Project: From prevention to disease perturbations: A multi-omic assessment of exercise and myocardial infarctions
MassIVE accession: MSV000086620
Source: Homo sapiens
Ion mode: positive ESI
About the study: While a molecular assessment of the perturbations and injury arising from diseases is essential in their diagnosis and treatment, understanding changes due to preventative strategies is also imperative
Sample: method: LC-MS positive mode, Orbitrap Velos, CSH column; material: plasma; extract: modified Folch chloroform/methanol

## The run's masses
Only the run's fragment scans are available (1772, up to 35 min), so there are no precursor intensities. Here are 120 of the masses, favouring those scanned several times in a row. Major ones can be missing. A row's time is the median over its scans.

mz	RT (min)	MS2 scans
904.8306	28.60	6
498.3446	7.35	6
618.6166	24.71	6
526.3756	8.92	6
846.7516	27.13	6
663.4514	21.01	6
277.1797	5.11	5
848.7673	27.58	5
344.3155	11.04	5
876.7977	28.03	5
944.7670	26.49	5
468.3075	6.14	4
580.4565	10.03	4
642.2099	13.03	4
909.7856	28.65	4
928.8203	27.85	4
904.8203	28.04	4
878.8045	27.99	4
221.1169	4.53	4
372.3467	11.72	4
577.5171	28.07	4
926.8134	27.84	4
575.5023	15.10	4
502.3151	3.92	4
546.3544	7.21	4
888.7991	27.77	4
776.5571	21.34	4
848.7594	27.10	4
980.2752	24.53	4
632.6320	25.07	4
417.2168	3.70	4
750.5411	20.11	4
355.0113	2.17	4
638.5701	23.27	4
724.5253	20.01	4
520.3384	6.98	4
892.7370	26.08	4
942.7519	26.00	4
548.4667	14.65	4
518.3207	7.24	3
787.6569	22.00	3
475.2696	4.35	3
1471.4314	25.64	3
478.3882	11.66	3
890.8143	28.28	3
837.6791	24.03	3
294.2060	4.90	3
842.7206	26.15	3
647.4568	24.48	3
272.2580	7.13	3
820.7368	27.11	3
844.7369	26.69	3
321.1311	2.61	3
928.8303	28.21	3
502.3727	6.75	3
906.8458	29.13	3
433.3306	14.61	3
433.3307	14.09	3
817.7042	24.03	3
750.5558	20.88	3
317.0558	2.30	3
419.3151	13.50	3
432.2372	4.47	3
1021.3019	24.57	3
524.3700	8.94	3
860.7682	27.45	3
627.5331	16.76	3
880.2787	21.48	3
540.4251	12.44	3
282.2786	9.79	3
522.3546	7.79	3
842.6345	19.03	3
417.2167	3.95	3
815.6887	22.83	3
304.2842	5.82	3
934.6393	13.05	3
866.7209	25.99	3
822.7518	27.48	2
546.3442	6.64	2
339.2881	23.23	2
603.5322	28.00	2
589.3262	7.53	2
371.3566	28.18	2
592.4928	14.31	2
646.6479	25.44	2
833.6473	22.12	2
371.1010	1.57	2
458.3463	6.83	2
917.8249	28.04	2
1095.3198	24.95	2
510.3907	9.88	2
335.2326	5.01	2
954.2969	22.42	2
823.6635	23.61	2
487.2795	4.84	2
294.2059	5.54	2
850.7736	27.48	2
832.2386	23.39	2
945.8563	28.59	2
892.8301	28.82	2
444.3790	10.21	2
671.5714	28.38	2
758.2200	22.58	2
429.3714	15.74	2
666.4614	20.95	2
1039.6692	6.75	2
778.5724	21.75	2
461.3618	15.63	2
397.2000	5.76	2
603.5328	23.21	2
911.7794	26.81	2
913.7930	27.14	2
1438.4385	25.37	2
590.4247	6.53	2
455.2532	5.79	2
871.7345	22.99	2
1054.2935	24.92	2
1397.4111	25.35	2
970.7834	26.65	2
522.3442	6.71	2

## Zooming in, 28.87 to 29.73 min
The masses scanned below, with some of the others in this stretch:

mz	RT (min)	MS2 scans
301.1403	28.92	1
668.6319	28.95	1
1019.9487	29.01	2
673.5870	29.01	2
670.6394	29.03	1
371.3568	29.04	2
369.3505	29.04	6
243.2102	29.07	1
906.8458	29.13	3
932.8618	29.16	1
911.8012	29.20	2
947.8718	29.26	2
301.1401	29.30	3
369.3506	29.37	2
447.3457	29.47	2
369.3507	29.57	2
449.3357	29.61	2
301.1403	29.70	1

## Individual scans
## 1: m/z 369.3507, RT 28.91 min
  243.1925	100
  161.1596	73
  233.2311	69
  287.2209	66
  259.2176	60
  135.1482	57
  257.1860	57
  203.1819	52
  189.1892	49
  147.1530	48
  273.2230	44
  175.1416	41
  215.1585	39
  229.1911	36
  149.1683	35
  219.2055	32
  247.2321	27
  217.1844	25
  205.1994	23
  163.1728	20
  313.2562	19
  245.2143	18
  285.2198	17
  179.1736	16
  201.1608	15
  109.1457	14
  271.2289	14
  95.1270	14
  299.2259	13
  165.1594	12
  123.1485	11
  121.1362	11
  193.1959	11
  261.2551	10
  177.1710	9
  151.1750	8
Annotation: Tentative composition C27H45+. A better scan would help confirm this. Much of the strong signal is not assigned to this ion.

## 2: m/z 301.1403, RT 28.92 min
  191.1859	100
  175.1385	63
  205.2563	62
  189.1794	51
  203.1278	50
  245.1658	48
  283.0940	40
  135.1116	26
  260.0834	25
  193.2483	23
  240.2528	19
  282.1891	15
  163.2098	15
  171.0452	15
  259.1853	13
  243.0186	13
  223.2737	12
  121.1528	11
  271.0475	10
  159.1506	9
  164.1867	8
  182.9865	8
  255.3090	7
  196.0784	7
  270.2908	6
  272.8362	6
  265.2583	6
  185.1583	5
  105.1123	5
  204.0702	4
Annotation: Tentative composition C16H22NaO4+.

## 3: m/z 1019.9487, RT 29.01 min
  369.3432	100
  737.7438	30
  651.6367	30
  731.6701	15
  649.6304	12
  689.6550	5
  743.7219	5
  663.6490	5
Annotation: Tentative composition C72H123O2+. A better scan would help confirm this. Much of the strong signal is not assigned to this ion.

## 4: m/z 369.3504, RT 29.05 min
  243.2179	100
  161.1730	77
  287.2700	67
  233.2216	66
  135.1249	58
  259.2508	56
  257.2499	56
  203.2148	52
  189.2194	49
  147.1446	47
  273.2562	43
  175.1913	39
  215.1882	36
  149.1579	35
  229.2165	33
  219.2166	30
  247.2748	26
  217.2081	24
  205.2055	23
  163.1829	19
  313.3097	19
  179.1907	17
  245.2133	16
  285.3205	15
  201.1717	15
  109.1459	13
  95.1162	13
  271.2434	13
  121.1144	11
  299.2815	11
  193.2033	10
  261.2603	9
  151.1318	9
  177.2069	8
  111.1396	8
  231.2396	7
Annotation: Tentative composition C27H45+. A better scan would help confirm this. Much of the strong signal is not assigned to this ion.

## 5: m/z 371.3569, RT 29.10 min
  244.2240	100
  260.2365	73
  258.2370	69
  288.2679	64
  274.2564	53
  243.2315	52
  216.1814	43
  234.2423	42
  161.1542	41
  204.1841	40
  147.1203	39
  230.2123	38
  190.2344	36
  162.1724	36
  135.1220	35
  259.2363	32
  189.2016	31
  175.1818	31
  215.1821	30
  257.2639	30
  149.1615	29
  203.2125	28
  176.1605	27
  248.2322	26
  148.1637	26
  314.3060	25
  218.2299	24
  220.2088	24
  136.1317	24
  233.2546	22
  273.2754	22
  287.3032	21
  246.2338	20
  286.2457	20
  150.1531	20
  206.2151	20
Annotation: Tentative composition C27H45+. The selected precursor is its M+2 isotope peak.

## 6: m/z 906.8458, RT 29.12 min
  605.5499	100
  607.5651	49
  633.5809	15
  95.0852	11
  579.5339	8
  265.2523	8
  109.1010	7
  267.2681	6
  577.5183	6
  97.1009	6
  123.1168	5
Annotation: Lipid: TG 54:1 (C57H108O6, [M+NH4]+).
Annotated peaks: m/z 633.5809 C41H77O4+ | m/z 607.5651 C39H75O4+ | m/z 605.5499 C39H73O4+ | m/z 579.5339 C37H71O4+ | m/z 577.5183 C37H69O4+ | m/z 267.2681 C18H35O+ | m/z 265.2523 C18H33O+ | m/z 123.1168 C9H15+ | m/z 109.1010 C8H13+ | m/z 97.1009 C7H13+ | m/z 95.0852 C7H11+

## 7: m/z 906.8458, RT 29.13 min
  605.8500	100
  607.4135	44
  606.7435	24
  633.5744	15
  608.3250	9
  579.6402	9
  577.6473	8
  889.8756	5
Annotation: Composition C57H112NO6+; not identified further.

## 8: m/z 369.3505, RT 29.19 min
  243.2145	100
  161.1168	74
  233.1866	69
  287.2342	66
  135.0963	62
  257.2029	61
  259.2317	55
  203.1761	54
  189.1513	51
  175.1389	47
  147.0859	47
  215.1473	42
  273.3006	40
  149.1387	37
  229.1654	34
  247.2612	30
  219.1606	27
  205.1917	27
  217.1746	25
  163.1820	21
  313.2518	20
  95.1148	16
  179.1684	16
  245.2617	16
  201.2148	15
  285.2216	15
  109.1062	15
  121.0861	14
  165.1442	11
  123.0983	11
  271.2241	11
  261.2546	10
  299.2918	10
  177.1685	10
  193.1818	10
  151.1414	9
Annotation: Tentative composition C27H45+. A better scan would help confirm this. Much of the strong signal is not assigned to this ion.

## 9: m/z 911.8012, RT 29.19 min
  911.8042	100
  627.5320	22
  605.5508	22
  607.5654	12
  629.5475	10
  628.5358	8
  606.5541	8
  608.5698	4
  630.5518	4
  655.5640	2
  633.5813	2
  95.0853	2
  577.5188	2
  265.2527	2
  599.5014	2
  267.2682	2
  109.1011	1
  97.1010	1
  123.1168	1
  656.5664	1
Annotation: Comes out with scan 6, and together they fit one molecule, C57H108O6, as [M+NH4]+ there and [M+Na]+ here. That would make the ion C57H108NaO6+.
Annotated peaks: m/z 911.8042 C57H108NaO6+ (precursor) | m/z 655.5640 C41H76NaO4+ | m/z 627.5320 C39H72NaO4+ | m/z 605.5508 C39H73O4+ | m/z 599.5014 C37H68NaO4+ | m/z 577.5188 C37H69O4+ | m/z 267.2682 C18H35O+ | m/z 265.2527 C18H33O+ | m/z 123.1168 C9H15+ | m/z 109.1011 C8H13+ | m/z 97.1010 C7H13+ | m/z 95.0853 C7H11+

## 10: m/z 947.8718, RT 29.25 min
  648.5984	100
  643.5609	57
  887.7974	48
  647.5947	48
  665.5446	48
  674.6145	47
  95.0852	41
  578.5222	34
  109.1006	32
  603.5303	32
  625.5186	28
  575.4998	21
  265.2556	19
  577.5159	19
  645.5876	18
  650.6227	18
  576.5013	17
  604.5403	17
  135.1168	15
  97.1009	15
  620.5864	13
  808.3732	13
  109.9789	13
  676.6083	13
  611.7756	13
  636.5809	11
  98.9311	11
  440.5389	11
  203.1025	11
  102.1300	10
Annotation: Tentative composition C59H115N2O6+. A better scan would help confirm this.
Annotated peaks: m/z 676.6083 C42H80N2O4+• | m/z 665.5446 C39H73N2O6+ | m/z 643.5609 C37H75N2O6+ | m/z 603.5303 C34H71N2O6+ | m/z 575.4998 C32H67N2O6+ | m/z 203.1025 C8H15N2O4+ | m/z 135.1168 C10H15+ | m/z 109.1006 C8H13+ | m/z 97.1009 C7H13+ | m/z 95.0852 C7H11+

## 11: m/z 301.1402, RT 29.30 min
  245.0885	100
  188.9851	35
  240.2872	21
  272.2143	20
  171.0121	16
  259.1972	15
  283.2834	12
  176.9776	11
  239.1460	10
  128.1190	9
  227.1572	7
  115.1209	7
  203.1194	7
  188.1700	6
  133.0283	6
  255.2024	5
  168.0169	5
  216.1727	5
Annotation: Tentative composition C16H22NaO4+. A better scan would help confirm this.

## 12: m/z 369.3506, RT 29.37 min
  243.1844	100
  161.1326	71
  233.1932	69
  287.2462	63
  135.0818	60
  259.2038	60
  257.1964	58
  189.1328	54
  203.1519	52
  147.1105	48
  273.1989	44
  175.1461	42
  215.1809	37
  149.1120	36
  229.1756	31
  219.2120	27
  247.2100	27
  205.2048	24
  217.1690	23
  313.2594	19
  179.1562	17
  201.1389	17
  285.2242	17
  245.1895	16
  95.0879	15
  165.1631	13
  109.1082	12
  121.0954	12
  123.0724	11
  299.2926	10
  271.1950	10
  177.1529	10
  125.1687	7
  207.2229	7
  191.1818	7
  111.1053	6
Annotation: Tentative composition C27H45+. A better scan would help confirm this. Much of the strong signal is not assigned to this ion.

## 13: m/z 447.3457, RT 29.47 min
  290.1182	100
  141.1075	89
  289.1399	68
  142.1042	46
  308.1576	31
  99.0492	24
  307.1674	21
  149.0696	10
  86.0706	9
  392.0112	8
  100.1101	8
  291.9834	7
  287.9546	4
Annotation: Tentative composition C28H47O4+. A better scan would help confirm this. Much of the strong signal is not assigned to this ion.

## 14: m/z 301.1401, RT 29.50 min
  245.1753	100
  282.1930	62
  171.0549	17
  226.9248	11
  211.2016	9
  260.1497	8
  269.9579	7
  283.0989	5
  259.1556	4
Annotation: Tentative composition C16H22NaO4+. A better scan would help confirm this.

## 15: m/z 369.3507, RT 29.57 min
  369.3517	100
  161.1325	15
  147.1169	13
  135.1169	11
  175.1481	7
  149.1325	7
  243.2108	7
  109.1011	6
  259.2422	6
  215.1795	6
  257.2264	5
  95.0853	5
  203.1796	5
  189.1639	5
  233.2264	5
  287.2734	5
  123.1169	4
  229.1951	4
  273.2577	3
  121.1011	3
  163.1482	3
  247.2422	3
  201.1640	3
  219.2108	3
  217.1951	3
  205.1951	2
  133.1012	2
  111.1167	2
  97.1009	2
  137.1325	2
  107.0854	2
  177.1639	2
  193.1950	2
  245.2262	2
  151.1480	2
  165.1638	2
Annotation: Composition C27H45+; not identified further. Likely class: Steroids and steroid derivatives.
Annotated peaks: m/z 369.3517 C27H45+ (precursor) | m/z 287.2734 C21H35+ loss of C6H10 | m/z 273.2577 C20H33+ loss of C7H12 | m/z 259.2422 C19H31+ loss of C8H14 | m/z 257.2264 C19H29+ loss of C8H16 | m/z 247.2422 C18H31+ loss of C9H14 | m/z 245.2262 C18H29+ loss of C9H16 | m/z 243.2108 C18H27+ loss of C9H18 | m/z 233.2264 C17H29+ loss of C10H16 | m/z 229.1951 C17H25+ loss of C10H20 | m/z 219.2108 C16H27+ loss of C11H18 | m/z 217.1951 C16H25+ loss of C11H20 | m/z 215.1795 C16H23+ loss of C11H22 | m/z 205.1951 C15H25+ loss of C12H20 | m/z 203.1796 C15H23+ loss of C12H22 | m/z 201.1640 C15H21+ loss of C12H24 | m/z 193.1950 C14H25+ loss of C13H20 | m/z 189.1639 C14H21+ loss of C13H24 | m/z 177.1639 C13H21+ loss of C14H24 | m/z 175.1481 C13H19+ loss of C14H26 | m/z 165.1638 C12H21+ | m/z 163.1482 C12H19+ | m/z 161.1325 C12H17+ | m/z 151.1480 C11H19+ | m/z 149.1325 C11H17+ | m/z 147.1169 C11H15+ | m/z 137.1325 C10H17+ | m/z 135.1169 C10H15+ | m/z 133.1012 C10H13+ | m/z 123.1169 C9H15+ | m/z 121.1011 C9H13+ | m/z 111.1167 C8H15+ | m/z 109.1011 C8H13+ | m/z 107.0854 C8H11+ | m/z 97.1009 C7H13+ | m/z 95.0853 C7H11+

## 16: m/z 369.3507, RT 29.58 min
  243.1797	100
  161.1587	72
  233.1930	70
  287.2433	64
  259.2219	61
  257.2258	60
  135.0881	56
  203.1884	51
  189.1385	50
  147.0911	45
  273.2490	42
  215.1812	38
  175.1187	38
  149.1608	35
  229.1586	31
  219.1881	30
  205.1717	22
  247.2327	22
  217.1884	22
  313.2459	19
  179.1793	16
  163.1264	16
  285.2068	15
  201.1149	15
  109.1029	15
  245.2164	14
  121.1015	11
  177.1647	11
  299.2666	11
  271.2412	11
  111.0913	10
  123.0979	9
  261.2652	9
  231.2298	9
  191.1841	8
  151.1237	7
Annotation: Composition C27H45+; not identified further. A better scan would help confirm this. Much of the strong signal is not assigned to this ion.

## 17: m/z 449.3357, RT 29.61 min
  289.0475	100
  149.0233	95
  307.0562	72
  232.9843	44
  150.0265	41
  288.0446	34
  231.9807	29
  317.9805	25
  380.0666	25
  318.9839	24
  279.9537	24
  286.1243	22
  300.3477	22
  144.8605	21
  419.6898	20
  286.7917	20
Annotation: Tentative composition C26H45N2O4+. A better scan would help confirm this.

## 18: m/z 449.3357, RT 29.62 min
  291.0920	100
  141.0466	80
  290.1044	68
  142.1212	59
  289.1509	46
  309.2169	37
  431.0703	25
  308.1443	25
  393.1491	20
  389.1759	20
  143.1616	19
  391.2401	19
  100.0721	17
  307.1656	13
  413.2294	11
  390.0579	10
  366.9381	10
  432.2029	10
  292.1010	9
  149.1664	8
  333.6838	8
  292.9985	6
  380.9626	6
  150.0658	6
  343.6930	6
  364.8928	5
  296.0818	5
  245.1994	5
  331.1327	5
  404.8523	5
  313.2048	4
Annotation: Tentative composition C26H45N2O4+. A better scan would help confirm this. Much of the strong signal is not assigned to this ion.

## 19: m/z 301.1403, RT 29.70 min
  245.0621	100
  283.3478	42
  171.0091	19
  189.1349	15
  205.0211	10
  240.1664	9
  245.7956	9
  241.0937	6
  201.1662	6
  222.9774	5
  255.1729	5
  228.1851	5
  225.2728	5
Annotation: Tentative composition C16H22NaO4+. A better scan would help confirm this.

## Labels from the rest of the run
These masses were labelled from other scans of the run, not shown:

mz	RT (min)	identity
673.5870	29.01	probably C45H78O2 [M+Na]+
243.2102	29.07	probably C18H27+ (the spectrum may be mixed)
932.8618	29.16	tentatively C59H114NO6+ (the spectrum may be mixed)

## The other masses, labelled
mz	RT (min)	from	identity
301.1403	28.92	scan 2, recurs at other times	tentatively C16H22NaO4+ (perhaps background, or a peak's tail)
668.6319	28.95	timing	probably [M+NH4]+ of the molecule that gives 673.5870 (C45H78O2)
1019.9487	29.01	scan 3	tentatively C72H123O2+ (the spectrum may be mixed)
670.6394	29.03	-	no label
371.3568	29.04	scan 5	perhaps an isotope peak of C27H45+
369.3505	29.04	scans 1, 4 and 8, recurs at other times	tentatively C27H45+ (the spectrum may be mixed) (perhaps background, or a peak's tail)
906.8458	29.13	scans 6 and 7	TG 54:1, C57H108O6 [M+NH4]+
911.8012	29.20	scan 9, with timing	probably [M+Na]+ of the molecule that gives 906.8458 (TG 54:1)
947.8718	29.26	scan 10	tentatively C59H115N2O6+
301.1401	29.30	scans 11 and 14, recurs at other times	tentatively C16H22NaO4+ (perhaps background, or a peak's tail)
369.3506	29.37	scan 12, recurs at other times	tentatively C27H45+ (the spectrum may be mixed) (perhaps background, or a peak's tail)
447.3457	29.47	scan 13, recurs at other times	tentatively C28H47O4+ (the spectrum may be mixed) (perhaps background, or a peak's tail)
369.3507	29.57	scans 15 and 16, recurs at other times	C27H45+ (perhaps background, or a peak's tail)
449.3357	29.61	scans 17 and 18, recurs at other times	tentatively C26H45N2O4+ (perhaps background, or a peak's tail)
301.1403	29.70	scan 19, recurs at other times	tentatively C16H22NaO4+ (perhaps background, or a peak's tail)

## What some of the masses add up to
- At 29.01 min, 2 masses probably come from one molecule, C45H78O2: 673.5870 [M+Na]+ and 668.6319 [M+NH4]+.
- At 29.13 min, 2 masses probably come from one molecule, TG 54:1 (C57H108O6): 906.8458 [M+NH4]+ and 911.8012 [M+Na]+.